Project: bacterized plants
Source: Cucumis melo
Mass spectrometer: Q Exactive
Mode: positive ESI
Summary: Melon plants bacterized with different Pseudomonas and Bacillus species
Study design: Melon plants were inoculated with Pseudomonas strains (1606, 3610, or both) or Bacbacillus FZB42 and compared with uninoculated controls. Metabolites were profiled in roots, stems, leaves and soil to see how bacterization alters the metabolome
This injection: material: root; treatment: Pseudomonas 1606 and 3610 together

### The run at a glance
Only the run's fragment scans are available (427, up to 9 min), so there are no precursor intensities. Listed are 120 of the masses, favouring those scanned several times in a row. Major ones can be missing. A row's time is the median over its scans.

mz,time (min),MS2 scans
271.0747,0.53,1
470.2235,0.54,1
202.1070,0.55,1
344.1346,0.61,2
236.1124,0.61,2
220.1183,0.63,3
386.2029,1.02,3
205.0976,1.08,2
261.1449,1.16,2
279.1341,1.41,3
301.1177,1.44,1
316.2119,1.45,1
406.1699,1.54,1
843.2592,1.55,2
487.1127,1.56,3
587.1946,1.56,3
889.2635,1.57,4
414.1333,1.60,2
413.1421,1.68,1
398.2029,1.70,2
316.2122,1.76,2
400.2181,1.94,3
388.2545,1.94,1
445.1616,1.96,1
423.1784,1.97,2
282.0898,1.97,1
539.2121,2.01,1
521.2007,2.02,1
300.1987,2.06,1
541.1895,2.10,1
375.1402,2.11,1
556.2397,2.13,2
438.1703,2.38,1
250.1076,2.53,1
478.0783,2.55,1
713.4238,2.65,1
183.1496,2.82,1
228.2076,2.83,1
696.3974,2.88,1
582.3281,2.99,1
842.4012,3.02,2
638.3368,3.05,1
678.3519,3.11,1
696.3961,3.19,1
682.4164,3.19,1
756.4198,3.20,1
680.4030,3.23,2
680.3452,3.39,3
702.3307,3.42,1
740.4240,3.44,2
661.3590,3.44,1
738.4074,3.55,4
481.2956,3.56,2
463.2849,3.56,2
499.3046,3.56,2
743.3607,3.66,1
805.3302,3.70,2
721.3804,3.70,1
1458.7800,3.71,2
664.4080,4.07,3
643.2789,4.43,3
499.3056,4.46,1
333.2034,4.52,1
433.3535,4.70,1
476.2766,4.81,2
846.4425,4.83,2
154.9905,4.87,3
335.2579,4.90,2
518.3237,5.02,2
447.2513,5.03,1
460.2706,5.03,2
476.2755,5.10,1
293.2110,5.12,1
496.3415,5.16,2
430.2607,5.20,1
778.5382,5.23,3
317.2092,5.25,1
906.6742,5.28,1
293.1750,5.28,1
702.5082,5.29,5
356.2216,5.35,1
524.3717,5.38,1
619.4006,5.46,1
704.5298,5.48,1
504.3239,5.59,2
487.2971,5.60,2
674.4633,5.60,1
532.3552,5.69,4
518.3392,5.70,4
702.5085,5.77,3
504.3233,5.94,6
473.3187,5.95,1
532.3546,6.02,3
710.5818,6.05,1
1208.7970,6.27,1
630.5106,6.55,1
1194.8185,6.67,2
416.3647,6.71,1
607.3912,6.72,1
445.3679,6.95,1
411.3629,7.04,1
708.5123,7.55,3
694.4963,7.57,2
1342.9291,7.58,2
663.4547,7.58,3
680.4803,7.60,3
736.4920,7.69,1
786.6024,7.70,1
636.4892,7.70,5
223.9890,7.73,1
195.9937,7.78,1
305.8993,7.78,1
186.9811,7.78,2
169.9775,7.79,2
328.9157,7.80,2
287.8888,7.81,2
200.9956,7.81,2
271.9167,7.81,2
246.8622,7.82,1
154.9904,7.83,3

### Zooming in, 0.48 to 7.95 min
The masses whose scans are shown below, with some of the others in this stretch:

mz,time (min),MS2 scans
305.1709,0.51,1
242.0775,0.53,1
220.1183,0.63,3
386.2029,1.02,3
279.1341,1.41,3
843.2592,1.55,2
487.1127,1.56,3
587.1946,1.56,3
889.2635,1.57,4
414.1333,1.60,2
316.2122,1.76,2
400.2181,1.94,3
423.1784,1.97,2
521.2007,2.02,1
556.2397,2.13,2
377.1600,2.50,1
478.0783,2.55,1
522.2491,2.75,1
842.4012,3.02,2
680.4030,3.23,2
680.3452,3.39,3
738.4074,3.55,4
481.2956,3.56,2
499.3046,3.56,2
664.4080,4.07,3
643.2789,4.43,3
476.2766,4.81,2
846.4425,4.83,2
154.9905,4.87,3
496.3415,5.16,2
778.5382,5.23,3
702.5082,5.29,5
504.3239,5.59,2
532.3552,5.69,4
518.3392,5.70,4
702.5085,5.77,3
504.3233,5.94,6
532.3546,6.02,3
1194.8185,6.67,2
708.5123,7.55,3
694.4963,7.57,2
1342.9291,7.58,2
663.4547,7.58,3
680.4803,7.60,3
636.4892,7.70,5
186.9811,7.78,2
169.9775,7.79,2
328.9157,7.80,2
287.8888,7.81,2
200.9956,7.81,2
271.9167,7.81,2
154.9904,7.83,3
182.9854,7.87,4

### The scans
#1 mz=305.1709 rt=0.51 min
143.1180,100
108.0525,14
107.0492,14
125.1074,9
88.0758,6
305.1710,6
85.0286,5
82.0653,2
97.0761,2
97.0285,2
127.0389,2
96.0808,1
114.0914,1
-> Best ion formula, uncertain: C13H25N2O6+.
Assigned peaks: 85.0286: C4H5O2+ | 88.0758: C4H10NO+ | 107.0492: C7H7O+ | 125.1074: C7H13N2+ | 143.1180: C7H15N2O+ | 305.1710: precursor

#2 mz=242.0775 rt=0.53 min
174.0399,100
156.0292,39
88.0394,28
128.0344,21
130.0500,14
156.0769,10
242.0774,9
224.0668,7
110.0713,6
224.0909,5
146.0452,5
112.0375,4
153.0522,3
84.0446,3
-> Ion C9H12N3O5+, likely [M+H]+ of C9H11N3O5; structure open. Likely class: Carboxylic acids and derivatives.
Assigned peaks: 88.0394: C3H6NO2+ | 110.0713: C5H8N3+ | 128.0344: C5H6NO3+ | 130.0500: C5H8NO3+ | 146.0452: C5H8NO4+ | 156.0292: C6H6NO4+ | 156.0769: C6H10N3O2+ | 174.0399: C6H8NO5+ | 224.0668: C9H10N3O4+ | 242.0774: precursor

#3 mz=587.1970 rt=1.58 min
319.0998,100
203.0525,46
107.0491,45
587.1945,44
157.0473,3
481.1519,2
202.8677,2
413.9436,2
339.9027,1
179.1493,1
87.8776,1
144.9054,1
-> Ion C24H36NaO15+, likely [M+Na]+ of C24H36O15; structure open. Likely class: Fatty Acyls.
Structure candidates for C24H36O15 [M+Na]+, most likely first: CC(C)(OC1OC(CO)C(O)C(O)C1O)C(O)C(=O)OCc1ccc(OC2OC(CO)C(O)C(O)C2O)cc1 45% | CC(C)(O)C(OC1OC(CO)C(O)C(O)C1O)C(=O)OCc1ccc(OC2OC(CO)C(O)C(O)C2O)cc1 (in silico) 3% | none of these 52%
Assigned peaks: 107.0491: C7H7O+ | 203.0525: C6H12NaO6+ | 319.0998: C11H20NaO9+ | 587.1945: precursor

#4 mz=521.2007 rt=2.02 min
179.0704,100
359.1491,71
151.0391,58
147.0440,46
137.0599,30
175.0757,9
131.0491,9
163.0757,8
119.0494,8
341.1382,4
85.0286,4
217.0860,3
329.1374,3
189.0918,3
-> Composition C26H33O11+; not identified further.
Assigned peaks: 85.0286: C4H5O2+ | 119.0494: C8H7O+ | 131.0491: C9H7O+ | 137.0599: C8H9O2+ | 147.0440: C9H7O2+ | 151.0391: C8H7O3+ | 163.0757: C10H11O2+ | 175.0757: C11H11O2+ | 179.0704: C10H11O3+ | 341.1382: C20H21O5+ | 359.1491: C20H23O6+

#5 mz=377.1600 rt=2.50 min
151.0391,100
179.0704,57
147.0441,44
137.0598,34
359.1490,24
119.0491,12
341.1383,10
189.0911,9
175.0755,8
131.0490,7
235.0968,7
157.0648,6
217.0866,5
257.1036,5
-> Composition C20H25O7+; not identified further.
Assigned peaks: 119.0491: C8H7O+ | 131.0490: C9H7O+ | 137.0598: C8H9O2+ | 147.0441: C9H7O2+ | 151.0391: C8H7O3+ | 157.0648: C11H9O+ | 175.0755: C11H11O2+ | 179.0704: C10H11O3+ | 189.0911: C12H13O2+ | 217.0866: C13H13O3+ | 235.0968: C13H15O4+ | 341.1383: C20H21O5+ | 359.1490: C20H23O6+

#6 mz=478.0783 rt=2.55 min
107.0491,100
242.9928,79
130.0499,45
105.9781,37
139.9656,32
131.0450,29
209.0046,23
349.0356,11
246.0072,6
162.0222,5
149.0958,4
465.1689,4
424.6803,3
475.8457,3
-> Ion C17H24N3O7S3+, likely [M+H]+ of C17H23N3O7S3; structure open. Likely class: Carboxylic acids and derivatives.
Structure candidates for C17H23N3O7S3 [M+H]+, most likely first: NC(CCC(=O)NC(CSSSCc1ccc(O)cc1)C(=O)NCC(=O)O)C(=O)O (in silico) 11% | none of these 89%
Assigned peaks: 107.0491: C7H7O+ | 130.0499: C5H8NO3+ | 131.0450: C4H7N2O3+ | 139.9656: CH2NO5S+ | 162.0222: C5H8NO3S+ | 209.0046: C5H9N2O3S2+ | 246.0072: C8H8NO6S+ | 349.0356: C12H17N2O4S3+

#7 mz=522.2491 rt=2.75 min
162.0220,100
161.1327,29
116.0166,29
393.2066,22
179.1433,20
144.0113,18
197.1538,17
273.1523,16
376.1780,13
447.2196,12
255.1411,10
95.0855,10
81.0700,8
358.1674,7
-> Ion C22H40N3O9S+, likely [M+H]+ of C22H39N3O9S; structure open. Likely class: Carboxylic acids and derivatives.
Structure candidates for C22H39N3O9S [M+H]+, most likely first: NC(CCC(=O)NC(CSC(CCCCCCCCCO)CC(=O)O)C(=O)NCC(=O)O)C(=O)O (in silico) 17% | none of these 83%
Assigned peaks: 81.0700: C6H9+ | 95.0855: C7H11+ | 116.0166: C4H6NOS+ | 144.0113: C5H6NO2S+ | 161.1327: C12H17+ | 162.0220: C5H8NO3S+ | 179.1433: C12H19O+ | 197.1538: C12H21O2+ | 255.1411: C14H23O2S+ | 273.1523: C14H25O3S+ | 358.1674: C17H28NO5S+ | 376.1780: C17H30NO6S+ | 393.2066: C17H33N2O6S+

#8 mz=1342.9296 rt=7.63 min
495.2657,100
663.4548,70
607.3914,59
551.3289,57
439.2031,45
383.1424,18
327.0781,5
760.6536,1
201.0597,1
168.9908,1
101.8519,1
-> Best ion formula, uncertain: C84H130NO8P2+. Another ion of the same compound would help confirm this. Much of the strong signal is not assigned to this ion.

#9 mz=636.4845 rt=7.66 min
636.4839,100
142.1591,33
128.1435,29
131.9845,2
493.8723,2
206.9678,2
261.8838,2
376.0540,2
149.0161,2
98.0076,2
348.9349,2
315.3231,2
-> Fragments with one fitting formula: 142.1591 C9H20N+, 128.1435 C8H18N+.

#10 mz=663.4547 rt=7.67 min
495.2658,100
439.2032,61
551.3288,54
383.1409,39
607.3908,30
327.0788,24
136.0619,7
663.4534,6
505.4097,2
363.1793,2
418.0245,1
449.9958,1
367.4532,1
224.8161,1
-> Level 2: Tris(2,4-di-tert-butylphenyl)phosphate | C42H63O4P | [M+H]+ | CC(C)(C)c1ccc(OP(=O)(Oc2ccc(C(C)(C)C)cc2C(C)(C)C)Oc2ccc(C(C)(C)C)cc2C(C)(C)C)c(C(C)(C)C)c1. Belongs to Organic acids and derivatives > Organic phosphoric acids and derivatives.
Assigned peaks: 383.1409: C22H24O4P+ | 439.2032: C26H32O4P+ | 495.2658: C30H40O4P+ | 551.3288: C34H48O4P+ | 607.3908: C38H56O4P+ | 663.4534: precursor

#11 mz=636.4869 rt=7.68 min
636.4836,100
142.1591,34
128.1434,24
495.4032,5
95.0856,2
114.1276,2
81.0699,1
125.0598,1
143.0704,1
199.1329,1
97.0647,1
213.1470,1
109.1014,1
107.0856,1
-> Fragments with one fitting formula: 142.1591 C9H20N+, 128.1434 C8H18N+, 114.1276 C7H16N+, 95.0856 C7H11+.

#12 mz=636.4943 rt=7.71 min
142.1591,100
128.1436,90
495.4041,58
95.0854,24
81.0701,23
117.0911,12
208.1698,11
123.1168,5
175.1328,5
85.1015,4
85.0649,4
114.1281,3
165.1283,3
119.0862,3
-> Ranked ion formulas (unconfirmed): C36H66N3O6+ 0.23. Fragments with one fitting formula: 142.1591 C9H20N+, 128.1436 C8H18N+, 123.1168 C9H15+, 117.0911 C6H13O2+, 95.0854 C7H11+, 81.0701 C6H9+.

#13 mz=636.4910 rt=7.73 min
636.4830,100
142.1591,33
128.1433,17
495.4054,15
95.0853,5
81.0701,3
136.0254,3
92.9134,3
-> Fragments with one fitting formula: 142.1591 C9H20N+, 128.1433 C8H18N+, 95.0853 C7H11+, 81.0701 C6H9+.

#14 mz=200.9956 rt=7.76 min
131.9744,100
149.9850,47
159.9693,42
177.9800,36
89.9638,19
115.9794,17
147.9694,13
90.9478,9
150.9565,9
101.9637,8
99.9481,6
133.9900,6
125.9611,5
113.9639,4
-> Reads as inorganic or metal-containing ion.

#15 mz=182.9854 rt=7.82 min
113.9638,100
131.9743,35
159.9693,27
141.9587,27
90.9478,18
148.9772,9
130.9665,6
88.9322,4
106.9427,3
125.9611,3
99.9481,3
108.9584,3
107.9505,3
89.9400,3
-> Reads as inorganic or metal-containing ion.

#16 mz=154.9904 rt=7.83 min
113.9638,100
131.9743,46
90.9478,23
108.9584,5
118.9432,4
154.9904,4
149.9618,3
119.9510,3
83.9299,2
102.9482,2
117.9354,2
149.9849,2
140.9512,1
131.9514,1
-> Reads as inorganic or metal-containing ion.

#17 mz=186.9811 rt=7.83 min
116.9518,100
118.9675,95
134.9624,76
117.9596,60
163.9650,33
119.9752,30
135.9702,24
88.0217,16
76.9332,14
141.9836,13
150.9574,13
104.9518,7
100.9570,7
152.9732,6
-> Reads as inorganic or metal-containing ion.

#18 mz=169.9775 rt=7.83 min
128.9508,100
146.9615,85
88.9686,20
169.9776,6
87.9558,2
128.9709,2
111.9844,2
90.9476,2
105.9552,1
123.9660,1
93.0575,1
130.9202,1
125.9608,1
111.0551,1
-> Reads as inorganic or metal-containing ion.

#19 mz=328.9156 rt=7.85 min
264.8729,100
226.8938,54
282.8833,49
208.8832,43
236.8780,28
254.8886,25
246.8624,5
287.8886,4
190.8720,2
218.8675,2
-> Reads as inorganic or metal-containing ion.

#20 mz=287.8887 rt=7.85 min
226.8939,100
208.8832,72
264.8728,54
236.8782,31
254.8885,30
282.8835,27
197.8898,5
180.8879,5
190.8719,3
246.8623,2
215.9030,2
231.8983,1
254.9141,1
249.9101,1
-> Reads as inorganic or metal-containing ion.

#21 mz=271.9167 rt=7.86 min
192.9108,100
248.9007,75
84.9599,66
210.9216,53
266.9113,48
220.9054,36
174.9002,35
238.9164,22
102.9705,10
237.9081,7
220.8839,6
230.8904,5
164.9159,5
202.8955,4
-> Reads as inorganic or metal-containing ion.

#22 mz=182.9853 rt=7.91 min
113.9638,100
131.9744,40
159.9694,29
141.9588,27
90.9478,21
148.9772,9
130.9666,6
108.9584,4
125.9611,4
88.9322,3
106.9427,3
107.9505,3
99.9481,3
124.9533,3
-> Reads as inorganic or metal-containing ion.

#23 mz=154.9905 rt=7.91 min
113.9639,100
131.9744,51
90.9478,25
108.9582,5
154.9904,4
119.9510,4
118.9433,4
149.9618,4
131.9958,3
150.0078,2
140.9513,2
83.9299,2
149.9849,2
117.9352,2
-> Reads as inorganic or metal-containing ion.

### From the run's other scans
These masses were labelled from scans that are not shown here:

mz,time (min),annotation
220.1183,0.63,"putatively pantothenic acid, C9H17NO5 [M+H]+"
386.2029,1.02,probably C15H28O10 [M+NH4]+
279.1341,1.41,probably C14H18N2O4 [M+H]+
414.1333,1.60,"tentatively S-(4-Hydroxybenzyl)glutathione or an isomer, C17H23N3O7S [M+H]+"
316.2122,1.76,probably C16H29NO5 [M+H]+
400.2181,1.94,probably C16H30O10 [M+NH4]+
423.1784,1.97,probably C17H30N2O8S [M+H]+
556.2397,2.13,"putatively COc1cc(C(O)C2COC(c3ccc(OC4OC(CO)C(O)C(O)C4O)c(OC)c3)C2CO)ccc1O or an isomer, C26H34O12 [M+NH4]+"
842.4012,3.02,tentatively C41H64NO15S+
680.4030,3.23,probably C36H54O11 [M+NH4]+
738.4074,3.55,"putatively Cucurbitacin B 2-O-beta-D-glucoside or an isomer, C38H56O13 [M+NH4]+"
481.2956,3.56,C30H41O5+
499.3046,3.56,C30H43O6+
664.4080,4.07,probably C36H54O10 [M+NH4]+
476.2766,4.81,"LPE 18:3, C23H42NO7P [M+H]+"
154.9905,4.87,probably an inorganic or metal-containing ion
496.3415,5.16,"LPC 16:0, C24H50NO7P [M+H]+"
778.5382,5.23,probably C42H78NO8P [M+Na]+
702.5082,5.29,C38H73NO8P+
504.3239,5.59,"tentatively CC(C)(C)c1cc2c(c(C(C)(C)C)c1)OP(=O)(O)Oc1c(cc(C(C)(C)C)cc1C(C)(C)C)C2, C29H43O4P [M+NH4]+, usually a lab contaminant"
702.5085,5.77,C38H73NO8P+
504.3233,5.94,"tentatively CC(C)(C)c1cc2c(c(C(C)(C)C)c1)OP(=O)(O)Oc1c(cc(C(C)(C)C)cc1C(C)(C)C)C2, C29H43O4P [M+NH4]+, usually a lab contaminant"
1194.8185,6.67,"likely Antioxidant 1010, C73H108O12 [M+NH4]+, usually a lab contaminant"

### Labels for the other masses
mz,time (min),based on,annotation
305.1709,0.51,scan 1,tentatively C13H25N2O6+
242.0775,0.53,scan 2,probably C9H11N3O5 [M+H]+
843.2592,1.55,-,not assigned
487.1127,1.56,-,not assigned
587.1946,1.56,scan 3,probably C24H36O15 [M+Na]+
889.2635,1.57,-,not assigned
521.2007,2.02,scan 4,C26H33O11+
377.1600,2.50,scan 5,C20H25O7+
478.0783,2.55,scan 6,probably C17H23N3O7S3 [M+H]+
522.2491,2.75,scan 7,probably C22H39N3O9S [M+H]+
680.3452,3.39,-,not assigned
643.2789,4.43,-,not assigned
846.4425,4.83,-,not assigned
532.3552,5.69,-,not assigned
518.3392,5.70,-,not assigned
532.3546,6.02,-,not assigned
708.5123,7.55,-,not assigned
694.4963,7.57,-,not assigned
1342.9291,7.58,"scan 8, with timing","probably [2M+NH4]+ of the molecule that gives 663.4547 (putatively Tris(2,4-di-tert-butylphenyl)phosphate), usually a lab contaminant"
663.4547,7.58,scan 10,"putatively Tris(2,4-di-tert-butylphenyl)phosphate, C42H63O4P [M+H]+, usually a lab contaminant"
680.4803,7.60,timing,"probably [M+NH4]+ of the molecule that gives 663.4547 (putatively Tris(2,4-di-tert-butylphenyl)phosphate), usually a lab contaminant"
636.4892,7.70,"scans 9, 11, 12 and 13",not assigned
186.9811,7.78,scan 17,probably an inorganic or metal-containing ion
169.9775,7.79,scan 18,probably an inorganic or metal-containing ion
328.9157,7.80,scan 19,probably an inorganic or metal-containing ion
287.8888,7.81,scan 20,probably an inorganic or metal-containing ion
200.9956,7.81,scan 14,probably an inorganic or metal-containing ion
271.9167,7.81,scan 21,probably an inorganic or metal-containing ion
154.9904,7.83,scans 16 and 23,probably an inorganic or metal-containing ion
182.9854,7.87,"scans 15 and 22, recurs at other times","probably an inorganic or metal-containing ion (perhaps background, or a peak's tail)"

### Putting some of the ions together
- At 7.58 min, 3 masses probably come from one molecule, putatively Tris(2,4-di-tert-butylphenyl)phosphate (C42H63O4P), usually a lab contaminant: 663.4547 [M+H]+, 680.4803 [M+NH4]+ and 1342.9291 [2M+NH4]+.